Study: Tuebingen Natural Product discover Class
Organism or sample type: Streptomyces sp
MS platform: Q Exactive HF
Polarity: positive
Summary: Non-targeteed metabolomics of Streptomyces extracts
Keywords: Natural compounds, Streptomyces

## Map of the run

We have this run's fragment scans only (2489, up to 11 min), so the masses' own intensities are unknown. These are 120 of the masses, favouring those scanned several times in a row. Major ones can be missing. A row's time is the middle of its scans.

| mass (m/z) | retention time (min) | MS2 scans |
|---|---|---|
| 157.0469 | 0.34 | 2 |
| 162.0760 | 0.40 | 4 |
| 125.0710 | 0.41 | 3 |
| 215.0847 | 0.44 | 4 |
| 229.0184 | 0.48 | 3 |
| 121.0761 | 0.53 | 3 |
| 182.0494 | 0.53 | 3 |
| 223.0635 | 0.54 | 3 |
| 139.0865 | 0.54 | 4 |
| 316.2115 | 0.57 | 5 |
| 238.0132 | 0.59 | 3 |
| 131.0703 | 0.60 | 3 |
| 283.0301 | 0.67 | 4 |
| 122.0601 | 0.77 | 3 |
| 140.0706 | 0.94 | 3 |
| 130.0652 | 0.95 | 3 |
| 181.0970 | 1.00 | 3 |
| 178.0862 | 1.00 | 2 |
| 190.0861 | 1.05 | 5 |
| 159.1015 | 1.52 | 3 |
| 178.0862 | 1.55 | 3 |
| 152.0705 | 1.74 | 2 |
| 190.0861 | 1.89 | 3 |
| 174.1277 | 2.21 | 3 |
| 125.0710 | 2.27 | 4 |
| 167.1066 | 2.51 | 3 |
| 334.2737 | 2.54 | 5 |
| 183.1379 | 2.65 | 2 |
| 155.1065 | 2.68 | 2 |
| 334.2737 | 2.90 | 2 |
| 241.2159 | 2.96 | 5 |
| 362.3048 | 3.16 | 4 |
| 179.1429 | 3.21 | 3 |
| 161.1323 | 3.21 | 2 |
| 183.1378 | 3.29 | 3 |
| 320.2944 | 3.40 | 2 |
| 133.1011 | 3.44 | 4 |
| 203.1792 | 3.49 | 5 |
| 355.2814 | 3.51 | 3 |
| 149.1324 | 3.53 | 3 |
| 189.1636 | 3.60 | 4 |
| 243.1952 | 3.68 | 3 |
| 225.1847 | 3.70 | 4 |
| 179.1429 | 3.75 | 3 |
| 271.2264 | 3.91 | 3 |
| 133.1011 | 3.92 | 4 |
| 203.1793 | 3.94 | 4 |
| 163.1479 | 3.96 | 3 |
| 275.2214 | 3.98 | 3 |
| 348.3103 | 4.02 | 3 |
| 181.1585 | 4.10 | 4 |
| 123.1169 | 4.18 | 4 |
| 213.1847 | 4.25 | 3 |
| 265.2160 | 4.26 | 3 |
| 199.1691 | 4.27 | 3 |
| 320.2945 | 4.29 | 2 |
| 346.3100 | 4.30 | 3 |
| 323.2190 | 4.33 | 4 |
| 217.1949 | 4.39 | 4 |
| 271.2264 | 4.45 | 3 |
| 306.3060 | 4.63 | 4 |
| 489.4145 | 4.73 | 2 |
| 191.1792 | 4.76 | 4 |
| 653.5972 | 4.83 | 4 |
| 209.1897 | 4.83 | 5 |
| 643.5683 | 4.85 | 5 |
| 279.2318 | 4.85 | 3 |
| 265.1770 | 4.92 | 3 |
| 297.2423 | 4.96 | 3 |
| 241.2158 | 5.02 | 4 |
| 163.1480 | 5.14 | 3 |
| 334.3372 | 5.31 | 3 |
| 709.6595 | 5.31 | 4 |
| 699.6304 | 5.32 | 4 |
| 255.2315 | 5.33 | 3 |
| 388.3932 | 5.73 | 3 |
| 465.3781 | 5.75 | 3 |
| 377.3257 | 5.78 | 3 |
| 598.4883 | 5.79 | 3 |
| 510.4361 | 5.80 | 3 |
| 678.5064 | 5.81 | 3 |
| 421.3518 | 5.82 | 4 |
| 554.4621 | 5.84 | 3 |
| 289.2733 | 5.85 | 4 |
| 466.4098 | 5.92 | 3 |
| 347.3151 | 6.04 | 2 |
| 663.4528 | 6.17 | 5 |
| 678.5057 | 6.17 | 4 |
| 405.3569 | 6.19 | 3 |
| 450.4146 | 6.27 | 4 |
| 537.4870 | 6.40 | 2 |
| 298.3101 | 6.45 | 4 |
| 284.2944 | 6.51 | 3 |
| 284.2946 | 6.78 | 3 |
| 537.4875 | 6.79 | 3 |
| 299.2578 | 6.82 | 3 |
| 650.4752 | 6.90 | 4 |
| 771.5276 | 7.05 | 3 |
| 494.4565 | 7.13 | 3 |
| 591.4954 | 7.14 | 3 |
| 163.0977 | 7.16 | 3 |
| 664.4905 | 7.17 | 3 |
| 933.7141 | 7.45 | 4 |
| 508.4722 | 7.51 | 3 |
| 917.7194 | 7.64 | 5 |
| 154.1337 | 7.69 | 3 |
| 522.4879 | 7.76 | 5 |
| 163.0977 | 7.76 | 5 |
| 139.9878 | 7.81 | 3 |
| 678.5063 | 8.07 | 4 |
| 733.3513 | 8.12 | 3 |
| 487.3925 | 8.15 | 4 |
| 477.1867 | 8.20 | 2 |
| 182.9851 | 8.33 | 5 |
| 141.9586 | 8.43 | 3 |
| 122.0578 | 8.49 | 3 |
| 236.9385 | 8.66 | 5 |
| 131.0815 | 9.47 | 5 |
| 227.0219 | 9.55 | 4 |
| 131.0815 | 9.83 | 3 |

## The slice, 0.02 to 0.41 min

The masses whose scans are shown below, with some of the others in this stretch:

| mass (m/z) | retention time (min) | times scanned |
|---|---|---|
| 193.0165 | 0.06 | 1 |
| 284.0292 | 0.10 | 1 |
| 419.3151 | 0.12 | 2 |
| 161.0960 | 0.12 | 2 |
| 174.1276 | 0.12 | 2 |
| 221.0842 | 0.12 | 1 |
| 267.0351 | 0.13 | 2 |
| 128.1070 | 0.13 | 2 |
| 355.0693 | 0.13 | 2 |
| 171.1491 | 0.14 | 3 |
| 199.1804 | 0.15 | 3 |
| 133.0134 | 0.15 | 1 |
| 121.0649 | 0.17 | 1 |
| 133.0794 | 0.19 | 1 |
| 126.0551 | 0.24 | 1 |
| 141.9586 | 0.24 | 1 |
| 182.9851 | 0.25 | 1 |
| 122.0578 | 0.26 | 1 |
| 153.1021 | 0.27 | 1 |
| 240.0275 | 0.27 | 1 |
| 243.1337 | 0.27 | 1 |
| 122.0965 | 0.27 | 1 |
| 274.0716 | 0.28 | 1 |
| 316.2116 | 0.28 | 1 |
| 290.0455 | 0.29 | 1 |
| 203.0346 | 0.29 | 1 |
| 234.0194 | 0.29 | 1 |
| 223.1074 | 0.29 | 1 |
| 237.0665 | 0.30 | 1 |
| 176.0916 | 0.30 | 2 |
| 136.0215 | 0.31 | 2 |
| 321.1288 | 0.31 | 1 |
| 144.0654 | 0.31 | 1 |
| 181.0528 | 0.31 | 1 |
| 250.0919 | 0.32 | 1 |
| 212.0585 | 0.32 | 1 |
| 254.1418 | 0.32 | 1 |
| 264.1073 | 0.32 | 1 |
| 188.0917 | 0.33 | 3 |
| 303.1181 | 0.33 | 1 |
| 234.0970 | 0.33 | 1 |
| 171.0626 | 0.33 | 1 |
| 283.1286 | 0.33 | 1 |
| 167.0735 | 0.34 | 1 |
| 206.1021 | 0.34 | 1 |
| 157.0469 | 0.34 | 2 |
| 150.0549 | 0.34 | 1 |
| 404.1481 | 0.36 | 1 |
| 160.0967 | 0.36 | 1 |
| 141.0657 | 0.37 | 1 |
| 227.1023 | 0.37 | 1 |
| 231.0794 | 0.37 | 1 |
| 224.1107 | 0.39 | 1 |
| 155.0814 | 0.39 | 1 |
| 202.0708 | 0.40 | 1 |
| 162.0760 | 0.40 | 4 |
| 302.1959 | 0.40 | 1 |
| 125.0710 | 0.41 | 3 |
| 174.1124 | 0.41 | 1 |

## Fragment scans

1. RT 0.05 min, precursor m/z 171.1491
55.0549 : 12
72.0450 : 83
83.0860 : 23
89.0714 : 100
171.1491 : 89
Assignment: Ion C9H19N2O+, likely [M+H]+ of C9H18N2O; structure open. Estimated probability 0.90.
Peaks:
  55.0549: C4H7+
  72.0450: C3H6NO+
  83.0860: C6H11+
  89.0714: C3H9N2O+
  171.1491: precursor
Ranked candidates for C9H18N2O [M+H]+:
  3-Cyclohexyl-1,1-dimethylurea, CN(C)C(=O)NC1CCCCC1 (28%)
  something else (72%)

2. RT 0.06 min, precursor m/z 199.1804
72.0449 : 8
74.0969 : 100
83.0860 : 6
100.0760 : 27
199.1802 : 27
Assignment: Ion C11H23N2O+, likely [M+H]+ of C11H22N2O; structure open. Estimated probability 0.96. Class: Organic carbonic acids and derivatives.
Peaks:
  72.0449: C3H6NO+
  74.0969: C4H12N+
  83.0860: C6H11+
  100.0760: C5H10NO+
  199.1802: precursor
Ranked candidates for C11H22N2O [M+H]+:
  3-cyclohexyl-1,1-diethylurea, CCN(CC)C(=O)NC1CCCCC1 (20%)
  something else (80%)

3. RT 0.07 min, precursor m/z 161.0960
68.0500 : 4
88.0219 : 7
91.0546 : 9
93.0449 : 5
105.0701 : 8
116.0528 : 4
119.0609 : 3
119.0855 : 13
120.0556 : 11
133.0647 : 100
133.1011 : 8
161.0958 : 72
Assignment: Ion formula C11H13O+; adduct and structure open. Estimated probability 1.00.
Peaks:
  91.0546: C7H7+
  105.0701: C8H9+
  119.0855: C9H11+
  133.0647: C9H9O+
  133.1011: C10H13+
  161.0958: precursor
Ranked candidates for C11H14O2 [M+H-H2O]+:
  3-(4-ethylphenyl)propanoic Acid, CCc1ccc(CCC(=O)O)cc1 (12%)
  Ethyl 3-phenylpropionate, CCOC(=O)CCc1ccccc1 (6%)
  something else (82%)

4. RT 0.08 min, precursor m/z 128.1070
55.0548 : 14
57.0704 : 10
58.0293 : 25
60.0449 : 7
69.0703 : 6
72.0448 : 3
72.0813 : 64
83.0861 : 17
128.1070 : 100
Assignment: Ion formula C7H14NO+; adduct and structure open. Estimated probability 0.97.
Peaks:
  55.0548: C4H7+
  57.0704: C4H9+
  58.0293: C2H4NO+
  60.0449: C2H6NO+
  69.0703: C5H9+
  72.0448: C3H6NO+
  72.0813: C4H10N+
  83.0861: C6H11+
  128.1070: precursor

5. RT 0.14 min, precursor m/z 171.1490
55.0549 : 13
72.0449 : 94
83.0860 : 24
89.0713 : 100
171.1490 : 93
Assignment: Ion C9H19N2O+, likely [M+H]+ of C9H18N2O; structure open. Estimated probability 0.90.
Peaks:
  55.0549: C4H7+
  72.0449: C3H6NO+
  83.0860: C6H11+
  89.0713: C3H9N2O+
  171.1490: precursor
Ranked candidates for C9H18N2O [M+H]+:
  3-Cyclohexyl-1,1-dimethylurea, CN(C)C(=O)NC1CCCCC1 (28%)
  something else (72%)

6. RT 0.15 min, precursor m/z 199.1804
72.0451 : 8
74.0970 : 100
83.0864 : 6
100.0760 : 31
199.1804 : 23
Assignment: Ion C11H23N2O+, likely [M+H]+ of C11H22N2O; structure open. Estimated probability 0.96. Class: Organic carbonic acids and derivatives.
Peaks:
  72.0451: C3H6NO+
  74.0970: C4H12N+
  83.0864: C6H11+
  100.0760: C5H10NO+
  199.1804: precursor
Ranked candidates for C11H22N2O [M+H]+:
  3-cyclohexyl-1,1-diethylurea, CCN(CC)C(=O)NC1CCCCC1 (20%)
  something else (80%)

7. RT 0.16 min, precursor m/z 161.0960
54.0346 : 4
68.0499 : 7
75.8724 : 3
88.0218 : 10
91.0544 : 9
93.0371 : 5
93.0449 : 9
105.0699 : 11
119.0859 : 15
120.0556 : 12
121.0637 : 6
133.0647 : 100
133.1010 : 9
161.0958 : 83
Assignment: Ion formula C11H13O+; adduct and structure open. Estimated probability 1.00.
Peaks:
  91.0544: C7H7+
  105.0699: C8H9+
  119.0859: C9H11+
  133.0647: C9H9O+
  133.1010: C10H13+
  161.0958: precursor
Ranked candidates for C11H14O2 [M+H-H2O]+:
  3-(4-ethylphenyl)propanoic Acid, CCc1ccc(CCC(=O)O)cc1 (12%)
  Ethyl 3-phenylpropionate, CCOC(=O)CCc1ccccc1 (6%)
  something else (82%)

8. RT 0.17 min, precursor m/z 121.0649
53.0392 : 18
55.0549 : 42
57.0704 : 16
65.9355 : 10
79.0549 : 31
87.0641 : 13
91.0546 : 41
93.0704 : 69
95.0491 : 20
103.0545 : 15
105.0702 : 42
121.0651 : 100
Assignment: Ion formula C8H9O+; adduct and structure open. Estimated probability 1.00. Class: Benzene and substituted derivatives.
Peaks:
  53.0392: C4H5+
  55.0549: C4H7+
  79.0549: C6H7+
  91.0546: C7H7+
  93.0704: C7H9+
  95.0491: C6H7O+
  103.0545: C8H7+
  121.0651: precursor

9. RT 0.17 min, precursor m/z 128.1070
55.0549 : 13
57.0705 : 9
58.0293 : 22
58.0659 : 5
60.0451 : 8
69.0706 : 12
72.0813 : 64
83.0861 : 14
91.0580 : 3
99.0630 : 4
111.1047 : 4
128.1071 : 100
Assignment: Ion formula C7H14NO+; adduct and structure open. Estimated probability 0.97.
Peaks:
  55.0549: C4H7+
  57.0705: C4H9+
  58.0293: C2H4NO+
  58.0659: C3H8N+
  60.0451: C2H6NO+
  69.0706: C5H9+
  72.0813: C4H10N+
  83.0861: C6H11+
  128.1071: precursor

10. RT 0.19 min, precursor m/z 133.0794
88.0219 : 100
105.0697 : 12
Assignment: Ion C5H13N2S+, likely [M+H]+ of C5H12N2S; structure open. Estimated probability 0.99. Class: Thioureas.
Peaks:
  88.0219: C3H6NS+
Ranked candidates for C5H12N2S [M+H]+:
  Tetramethylthiourea, CN(C)C(=S)N(C)C (49%)
  something else (51%)

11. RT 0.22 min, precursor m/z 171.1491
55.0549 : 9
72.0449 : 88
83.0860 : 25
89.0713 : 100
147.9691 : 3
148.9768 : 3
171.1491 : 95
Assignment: Ion C9H19N2O+, likely [M+H]+ of C9H18N2O; structure open. Estimated probability 0.90.
Peaks:
  55.0549: C4H7+
  72.0449: C3H6NO+
  83.0860: C6H11+
  89.0713: C3H9N2O+
  171.1491: precursor
Ranked candidates for C9H18N2O [M+H]+:
  3-Cyclohexyl-1,1-dimethylurea, CN(C)C(=O)NC1CCCCC1 (28%)
  something else (72%)

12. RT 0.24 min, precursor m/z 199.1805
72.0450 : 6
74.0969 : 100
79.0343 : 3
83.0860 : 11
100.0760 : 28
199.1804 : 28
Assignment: Ion C11H23N2O+, likely [M+H]+ of C11H22N2O; structure open. Estimated probability 0.96. Class: Organic carbonic acids and derivatives.
Peaks:
  72.0450: C3H6NO+
  74.0969: C4H12N+
  83.0860: C6H11+
  100.0760: C5H10NO+
  199.1804: precursor
Ranked candidates for C11H22N2O [M+H]+:
  3-cyclohexyl-1,1-diethylurea, CCN(CC)C(=O)NC1CCCCC1 (20%)
  something else (80%)

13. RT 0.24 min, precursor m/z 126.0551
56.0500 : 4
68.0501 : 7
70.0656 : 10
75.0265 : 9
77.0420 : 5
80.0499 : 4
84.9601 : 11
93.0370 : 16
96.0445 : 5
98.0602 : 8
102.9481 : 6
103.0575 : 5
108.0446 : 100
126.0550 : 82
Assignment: Ion C6H8NO2+, likely [M+H]+ of C6H7NO2; structure open. Estimated probability 0.91.
Peaks:
  56.0500: C3H6N+
  68.0501: C4H6N+
  70.0656: C4H8N+
  80.0499: C5H6N+
  96.0445: C5H6NO+
  98.0602: C5H8NO+
  108.0446: C6H6NO+
  126.0550: precursor

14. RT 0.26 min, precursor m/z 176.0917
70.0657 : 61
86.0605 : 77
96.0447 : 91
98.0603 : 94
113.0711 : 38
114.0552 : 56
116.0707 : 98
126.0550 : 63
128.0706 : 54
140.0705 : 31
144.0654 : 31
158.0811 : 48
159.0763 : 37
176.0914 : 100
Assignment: Ion formula C7H14NO4+; adduct and structure open. Estimated probability 1.00.
Peaks:
  70.0657: C4H8N+
  86.0605: C4H8NO+
  96.0447: C5H6NO+
  98.0603: C5H8NO+
  114.0552: C5H8NO2+
  116.0707: C5H10NO2+
  126.0550: C6H8NO2+
  128.0706: C6H10NO2+
  140.0705: C7H10NO2+
  144.0654: C6H10NO3+
  158.0811: C7H12NO3+
  176.0914: precursor

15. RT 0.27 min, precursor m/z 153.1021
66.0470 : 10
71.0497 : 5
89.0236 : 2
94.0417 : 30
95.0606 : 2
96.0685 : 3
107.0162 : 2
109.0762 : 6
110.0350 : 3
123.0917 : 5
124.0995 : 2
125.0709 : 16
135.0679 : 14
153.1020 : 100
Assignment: Best ion formula, uncertain: C8H13N2O+. Estimated probability 0.90.
Peaks:
  71.0497: C4H7O+
  94.0417: C6H6O+•
  95.0606: C5H7N2+
  109.0762: C6H9N2+
  123.0917: C7H11N2+
  125.0709: C6H9N2O+
  135.0679: C8H9NO+•
  153.1020: precursor

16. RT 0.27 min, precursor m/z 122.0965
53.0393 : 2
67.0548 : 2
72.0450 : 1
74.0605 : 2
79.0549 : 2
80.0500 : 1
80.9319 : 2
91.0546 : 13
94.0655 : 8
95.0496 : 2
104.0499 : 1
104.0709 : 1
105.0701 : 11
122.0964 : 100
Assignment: Ion C8H12N+, likely [M+H]+ of C8H11N; structure open. Estimated probability 0.88.
Peaks:
  53.0393: C4H5+
  67.0548: C5H7+
  79.0549: C6H7+
  80.0500: C5H6N+
  91.0546: C7H7+
  94.0655: C6H8N+
  105.0701: C8H9+
  122.0964: precursor
Ranked candidates for C8H11N [M+H]+:
  2-Ethylaniline, CCc1ccccc1N (14%)
  something else (86%)

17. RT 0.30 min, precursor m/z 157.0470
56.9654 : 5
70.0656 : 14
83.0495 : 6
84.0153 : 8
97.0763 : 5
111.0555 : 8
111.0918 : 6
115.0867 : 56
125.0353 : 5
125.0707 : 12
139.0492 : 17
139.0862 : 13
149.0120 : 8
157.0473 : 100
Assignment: By mass alone: 111.0555 C5H7N2O+.

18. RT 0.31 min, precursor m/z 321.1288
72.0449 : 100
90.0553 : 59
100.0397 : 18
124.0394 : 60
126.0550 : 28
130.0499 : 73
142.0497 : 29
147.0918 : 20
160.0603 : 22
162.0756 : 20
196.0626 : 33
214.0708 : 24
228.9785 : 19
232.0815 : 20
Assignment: Ion C12H21N2O8+, likely [M+H]+ of C12H20N2O8; structure open. Estimated probability 0.78.
Peaks:
  72.0449: C3H6NO+
  90.0553: C3H8NO2+
  100.0397: C4H6NO2+
  124.0394: C6H6NO2+
  126.0550: C6H8NO2+
  130.0499: C5H8NO3+
  142.0497: C6H8NO3+
  147.0918: C9H11N2+
  160.0603: C6H10NO4+
  162.0756: C6H12NO4+
  214.0708: C9H12NO5+
  232.0815: C9H14NO6+

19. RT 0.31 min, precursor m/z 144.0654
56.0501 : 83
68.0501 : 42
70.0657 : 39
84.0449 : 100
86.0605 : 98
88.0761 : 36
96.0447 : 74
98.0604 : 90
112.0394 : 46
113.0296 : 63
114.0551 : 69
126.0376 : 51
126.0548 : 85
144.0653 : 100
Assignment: Ion formula C6H10NO3+; adduct and structure open. Estimated probability 0.94.
Peaks:
  56.0501: C3H6N+
  68.0501: C4H6N+
  70.0657: C4H8N+
  84.0449: C4H6NO+
  86.0605: C4H8NO+
  88.0761: C4H10NO+
  96.0447: C5H6NO+
  98.0604: C5H8NO+
  112.0394: C5H6NO2+
  114.0551: C5H8NO2+
  126.0548: C6H8NO2+
  144.0653: precursor

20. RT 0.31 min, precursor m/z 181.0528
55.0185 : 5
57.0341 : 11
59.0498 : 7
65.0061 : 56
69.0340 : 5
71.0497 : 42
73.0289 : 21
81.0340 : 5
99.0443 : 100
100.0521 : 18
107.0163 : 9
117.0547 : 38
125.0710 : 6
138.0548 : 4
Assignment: Ion C6H13O4S+, likely [M+H]+ of C6H12O4S; structure open. Estimated probability 0.78.
Peaks:
  55.0185: C3H3O+
  57.0341: C3H5O+
  59.0498: C3H7O+
  65.0061: CH5OS+
  69.0340: C4H5O+
  71.0497: C4H7O+
  73.0289: C3H5O2+
  81.0340: C5H5O+
  99.0443: C5H7O2+
  107.0163: C3H7O2S+
  117.0547: C5H9O3+

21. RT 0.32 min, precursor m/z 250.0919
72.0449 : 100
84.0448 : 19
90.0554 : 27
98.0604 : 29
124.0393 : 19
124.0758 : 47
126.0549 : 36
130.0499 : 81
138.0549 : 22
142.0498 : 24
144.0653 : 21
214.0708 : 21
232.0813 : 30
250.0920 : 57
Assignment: Ion formula C9H16NO7+; adduct and structure open. Estimated probability 1.00.
Peaks:
  72.0449: C3H6NO+
  84.0448: C4H6NO+
  90.0554: C3H8NO2+
  98.0604: C5H8NO+
  124.0393: C6H6NO2+
  124.0758: C7H10NO+
  126.0549: C6H8NO2+
  130.0499: C5H8NO3+
  138.0549: C7H8NO2+
  142.0498: C6H8NO3+
  144.0653: C6H10NO3+
  214.0708: C9H12NO5+
  232.0813: C9H14NO6+
  250.0920: precursor

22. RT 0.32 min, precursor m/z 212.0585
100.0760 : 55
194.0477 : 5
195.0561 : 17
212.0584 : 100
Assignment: Candidate ion formulas, none certain: C6H14NO5S+, score 0.60; C9H11ClN3O+, score 0.39. Top candidate: [M+H]+ of C6H13NO5S. Under C6H14NO5S+: peaks explained: 194.0477 C6H12NO4S+, 100.0760 C5H10NO+.

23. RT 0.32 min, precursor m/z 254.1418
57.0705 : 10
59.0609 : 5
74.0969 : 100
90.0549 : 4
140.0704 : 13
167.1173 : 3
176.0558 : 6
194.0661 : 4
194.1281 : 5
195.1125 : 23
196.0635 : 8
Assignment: Candidate ion formulas, none certain: C10H24NO4S+, score 0.15. By mass alone: 74.0969 C4H12N+, 57.0705 C4H9+.

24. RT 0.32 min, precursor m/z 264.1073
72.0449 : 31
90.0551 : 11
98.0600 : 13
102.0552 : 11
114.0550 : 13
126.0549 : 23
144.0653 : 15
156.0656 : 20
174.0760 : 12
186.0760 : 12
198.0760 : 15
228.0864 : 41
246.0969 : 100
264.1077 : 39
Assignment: Ion formula C10H18NO7+; adduct and structure open. Estimated probability 1.00.
Peaks:
  72.0449: C3H6NO+
  90.0551: C3H8NO2+
  98.0600: C5H8NO+
  102.0552: C4H8NO2+
  114.0550: C5H8NO2+
  126.0549: C6H8NO2+
  144.0653: C6H10NO3+
  156.0656: C7H10NO3+
  174.0760: C7H12NO4+
  186.0760: C8H12NO4+
  198.0760: C9H12NO4+
  228.0864: C10H14NO5+
  246.0969: C10H16NO6+
  264.1077: precursor

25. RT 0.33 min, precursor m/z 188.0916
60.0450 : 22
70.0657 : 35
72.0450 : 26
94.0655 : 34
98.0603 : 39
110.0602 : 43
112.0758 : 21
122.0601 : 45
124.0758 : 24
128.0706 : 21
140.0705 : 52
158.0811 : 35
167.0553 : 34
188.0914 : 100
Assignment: Ion formula C8H14NO4+; adduct and structure open. Estimated probability 1.00.
Peaks:
  60.0450: C2H6NO+
  70.0657: C4H8N+
  72.0450: C3H6NO+
  94.0655: C6H8N+
  98.0603: C5H8NO+
  110.0602: C6H8NO+
  112.0758: C6H10NO+
  122.0601: C7H8NO+
  124.0758: C7H10NO+
  128.0706: C6H10NO2+
  140.0705: C7H10NO2+
  158.0811: C7H12NO3+
  188.0914: precursor

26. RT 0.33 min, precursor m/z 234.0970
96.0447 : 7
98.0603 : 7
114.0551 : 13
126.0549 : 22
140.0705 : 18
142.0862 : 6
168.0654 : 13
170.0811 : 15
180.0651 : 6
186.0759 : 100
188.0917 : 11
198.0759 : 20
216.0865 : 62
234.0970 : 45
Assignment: Ion formula C9H16NO6+; adduct and structure open. Estimated probability 1.00.
Peaks:
  96.0447: C5H6NO+
  98.0603: C5H8NO+
  114.0551: C5H8NO2+
  126.0549: C6H8NO2+
  140.0705: C7H10NO2+
  142.0862: C7H12NO2+
  168.0654: C8H10NO3+
  170.0811: C8H12NO3+
  180.0651: C9H10NO3+
  186.0759: C8H12NO4+
  188.0917: C8H14NO4+
  198.0759: C9H12NO4+
  216.0865: C9H14NO5+
  234.0970: precursor
Ranked candidates for C9H17NO7 [M+H-H2O]+:
  CC(NC(C=O)C(O)C(O)C(O)CO)C(=O)O (27%)
  something else (73%)

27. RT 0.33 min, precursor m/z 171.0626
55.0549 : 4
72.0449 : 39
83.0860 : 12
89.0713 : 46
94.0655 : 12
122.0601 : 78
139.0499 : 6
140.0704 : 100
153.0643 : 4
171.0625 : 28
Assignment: Best ion formula, uncertain: C6H12NaO4+. This spectrum alone may not be enough to confirm it. Some main peaks are unassigned, so the spectrum may be mixed.

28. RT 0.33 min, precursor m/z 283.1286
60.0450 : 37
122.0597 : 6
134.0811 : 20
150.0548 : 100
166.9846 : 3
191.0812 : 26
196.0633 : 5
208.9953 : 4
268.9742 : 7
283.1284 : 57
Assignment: Best ion formula, uncertain: C13H19N2O5+. Estimated probability 0.51.
Peaks:
  60.0450: C2H6NO+
  122.0597: C7H8NO+
  134.0811: C5H12NO3+
  150.0548: C8H8NO2+
  191.0812: C10H11N2O2+
  283.1284: precursor

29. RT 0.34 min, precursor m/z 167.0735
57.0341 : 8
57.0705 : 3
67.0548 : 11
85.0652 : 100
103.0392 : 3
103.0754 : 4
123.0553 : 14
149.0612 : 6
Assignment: Ion C6H15O3S+, likely [M+H]+ of C6H14O3S; structure open. Estimated probability 0.95.
Peaks:
  57.0341: C3H5O+
  67.0548: C5H7+
  85.0652: C5H9O+
Ranked candidates for C6H14O3S [M+H]+:
  C[S+]([O-])CCC(O)CCO (in silico) (15%)
  CC(O)C(O)CC[S+](C)[O-] (in silico) (6%)
  something else (79%)

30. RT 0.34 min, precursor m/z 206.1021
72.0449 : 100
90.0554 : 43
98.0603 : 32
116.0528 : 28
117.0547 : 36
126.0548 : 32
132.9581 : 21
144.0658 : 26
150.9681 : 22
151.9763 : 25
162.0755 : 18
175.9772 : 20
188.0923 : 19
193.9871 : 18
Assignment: Ion formula C8H16NO5+; adduct and structure open. Estimated probability 0.98.
Peaks:
  72.0449: C3H6NO+
  90.0554: C3H8NO2+
  98.0603: C5H8NO+
  117.0547: C5H9O3+
  126.0548: C6H8NO2+
  144.0658: C6H10NO3+
  162.0755: C6H12NO4+
  188.0923: C8H14NO4+

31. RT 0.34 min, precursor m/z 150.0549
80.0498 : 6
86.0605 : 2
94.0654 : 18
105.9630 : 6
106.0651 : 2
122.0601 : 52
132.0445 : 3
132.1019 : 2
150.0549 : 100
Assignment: Ion formula C8H8NO2+; adduct and structure open. Estimated probability 1.00.
Peaks:
  80.0498: C5H6N+
  94.0654: C6H8N+
  122.0601: C7H8NO+
  132.0445: C8H6NO+
  150.0549: precursor

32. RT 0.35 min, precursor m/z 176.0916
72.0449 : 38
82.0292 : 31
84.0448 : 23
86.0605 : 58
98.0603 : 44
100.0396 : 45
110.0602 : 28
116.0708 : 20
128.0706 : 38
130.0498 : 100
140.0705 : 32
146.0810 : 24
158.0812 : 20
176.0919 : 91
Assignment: Ion formula C7H14NO4+; adduct and structure open. Estimated probability 1.00.
Peaks:
  72.0449: C3H6NO+
  82.0292: C4H4NO+
  84.0448: C4H6NO+
  86.0605: C4H8NO+
  98.0603: C5H8NO+
  100.0396: C4H6NO2+
  110.0602: C6H8NO+
  116.0708: C5H10NO2+
  128.0706: C6H10NO2+
  130.0498: C5H8NO3+
  140.0705: C7H10NO2+
  146.0810: C6H12NO3+
  158.0812: C7H12NO3+
  176.0919: precursor

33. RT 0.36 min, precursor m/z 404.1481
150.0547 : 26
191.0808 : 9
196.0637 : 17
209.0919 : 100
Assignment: Unassigned.

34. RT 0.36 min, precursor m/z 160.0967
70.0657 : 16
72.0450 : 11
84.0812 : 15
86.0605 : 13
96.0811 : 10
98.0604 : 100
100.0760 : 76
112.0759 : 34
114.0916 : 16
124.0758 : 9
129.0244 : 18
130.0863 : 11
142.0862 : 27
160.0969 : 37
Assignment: Ion formula C7H14NO3+; adduct and structure open. Estimated probability 0.99.
Peaks:
  70.0657: C4H8N+
  72.0450: C3H6NO+
  84.0812: C5H10N+
  86.0605: C4H8NO+
  96.0811: C6H10N+
  98.0604: C5H8NO+
  100.0760: C5H10NO+
  112.0759: C6H10NO+
  114.0916: C6H12NO+
  124.0758: C7H10NO+
  130.0863: C6H12NO2+
  142.0862: C7H12NO2+
  160.0969: precursor

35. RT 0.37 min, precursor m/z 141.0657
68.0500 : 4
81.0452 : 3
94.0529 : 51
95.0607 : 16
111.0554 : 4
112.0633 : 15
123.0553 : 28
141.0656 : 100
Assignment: Ion C6H9N2O2+, likely [M+H]+ of C6H8N2O2; structure open. Estimated probability 0.96.
Peaks:
  68.0500: C4H6N+
  81.0452: C4H5N2+
  94.0529: C5H6N2+•
  95.0607: C5H7N2+
  111.0554: C5H7N2O+
  123.0553: C6H7N2O+
  141.0656: precursor

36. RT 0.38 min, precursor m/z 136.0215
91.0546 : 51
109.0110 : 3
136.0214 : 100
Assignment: Best ion formula, uncertain: C7H6NS+.

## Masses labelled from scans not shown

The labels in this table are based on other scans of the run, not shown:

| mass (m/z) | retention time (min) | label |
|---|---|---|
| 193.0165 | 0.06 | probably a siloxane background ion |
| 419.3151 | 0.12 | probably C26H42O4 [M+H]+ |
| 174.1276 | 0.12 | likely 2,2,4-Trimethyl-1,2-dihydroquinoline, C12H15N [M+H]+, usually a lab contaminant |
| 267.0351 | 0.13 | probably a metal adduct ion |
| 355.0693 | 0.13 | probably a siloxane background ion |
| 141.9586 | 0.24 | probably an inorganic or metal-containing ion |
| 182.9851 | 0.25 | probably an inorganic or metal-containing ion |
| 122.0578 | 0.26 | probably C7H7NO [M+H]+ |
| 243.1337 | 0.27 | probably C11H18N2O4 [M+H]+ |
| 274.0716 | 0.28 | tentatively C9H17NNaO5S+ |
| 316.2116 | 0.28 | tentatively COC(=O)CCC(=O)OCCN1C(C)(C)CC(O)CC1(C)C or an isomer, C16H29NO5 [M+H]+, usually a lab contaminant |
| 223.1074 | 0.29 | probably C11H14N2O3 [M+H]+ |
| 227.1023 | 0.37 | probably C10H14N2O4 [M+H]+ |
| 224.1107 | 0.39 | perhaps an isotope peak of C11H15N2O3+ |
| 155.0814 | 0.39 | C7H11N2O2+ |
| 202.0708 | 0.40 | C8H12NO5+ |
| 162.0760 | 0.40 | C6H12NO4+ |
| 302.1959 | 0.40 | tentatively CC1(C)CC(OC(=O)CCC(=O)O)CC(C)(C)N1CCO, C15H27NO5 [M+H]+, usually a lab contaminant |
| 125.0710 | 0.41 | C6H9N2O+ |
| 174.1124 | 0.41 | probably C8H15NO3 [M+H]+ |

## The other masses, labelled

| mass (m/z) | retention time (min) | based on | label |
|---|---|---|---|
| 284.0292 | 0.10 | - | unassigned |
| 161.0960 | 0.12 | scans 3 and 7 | C11H13O+ |
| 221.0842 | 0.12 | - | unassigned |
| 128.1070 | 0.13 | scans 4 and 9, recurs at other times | C7H14NO+ (perhaps background, or a peak's tail) |
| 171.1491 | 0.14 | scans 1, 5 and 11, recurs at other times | probably C9H18N2O [M+H]+ (perhaps background, or a peak's tail) |
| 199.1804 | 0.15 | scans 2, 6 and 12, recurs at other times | probably C11H22N2O [M+H]+ (perhaps background, or a peak's tail) |
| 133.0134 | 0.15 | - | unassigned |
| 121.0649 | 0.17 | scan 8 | C8H9O+ |
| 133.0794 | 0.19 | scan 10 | probably C5H12N2S [M+H]+ |
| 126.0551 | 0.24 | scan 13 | probably C6H7NO2 [M+H]+ |
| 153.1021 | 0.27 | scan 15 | tentatively C8H13N2O+ |
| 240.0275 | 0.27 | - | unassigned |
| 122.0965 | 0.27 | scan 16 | probably C8H11N [M+H]+ |
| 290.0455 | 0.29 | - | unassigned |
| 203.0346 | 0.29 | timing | probably [M+Na]+ of the molecule that gives 181.0528 (C6H12O4S) |
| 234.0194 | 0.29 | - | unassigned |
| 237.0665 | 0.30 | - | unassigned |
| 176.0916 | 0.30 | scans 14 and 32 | C7H14NO4+ |
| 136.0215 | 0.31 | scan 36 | tentatively C7H6NS+ |
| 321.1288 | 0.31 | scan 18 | probably C12H20N2O8 [M+H]+ |
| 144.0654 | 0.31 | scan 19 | C6H10NO3+ |
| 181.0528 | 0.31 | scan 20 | probably C6H12O4S [M+H]+ |
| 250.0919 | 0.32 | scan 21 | C9H16NO7+ |
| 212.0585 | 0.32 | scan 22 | unassigned |
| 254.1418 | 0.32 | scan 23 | unassigned |
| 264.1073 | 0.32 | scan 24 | C10H18NO7+ |
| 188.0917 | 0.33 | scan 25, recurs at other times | C8H14NO4+ (perhaps background, or a peak's tail) |
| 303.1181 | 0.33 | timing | probably [M+H-H2O]+ of the molecule that gives 321.1288 (C12H20N2O8) |
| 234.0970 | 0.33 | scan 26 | C9H16NO6+ |
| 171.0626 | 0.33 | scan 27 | tentatively C6H12NaO4+ (the spectrum may be mixed) |
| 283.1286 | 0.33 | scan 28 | tentatively C13H19N2O5+ |
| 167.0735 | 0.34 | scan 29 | probably C6H14O3S [M+H]+ |
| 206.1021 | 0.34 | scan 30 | C8H16NO5+ |
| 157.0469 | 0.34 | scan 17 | unassigned |
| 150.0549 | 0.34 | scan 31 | C8H8NO2+ |
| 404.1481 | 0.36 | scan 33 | unassigned |
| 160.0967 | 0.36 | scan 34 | C7H14NO3+ |
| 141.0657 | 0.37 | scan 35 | probably C6H8N2O2 [M+H]+ |
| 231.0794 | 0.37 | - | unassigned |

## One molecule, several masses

- At 0.31 min, 2 masses probably come from one molecule, C12H20N2O8: 321.1288 [M+H]+ and 303.1181 [M+H-H2O]+.
- At 0.31 min, 2 masses probably come from one molecule, C6H12O4S: 181.0528 [M+H]+ and 203.0346 [M+Na]+.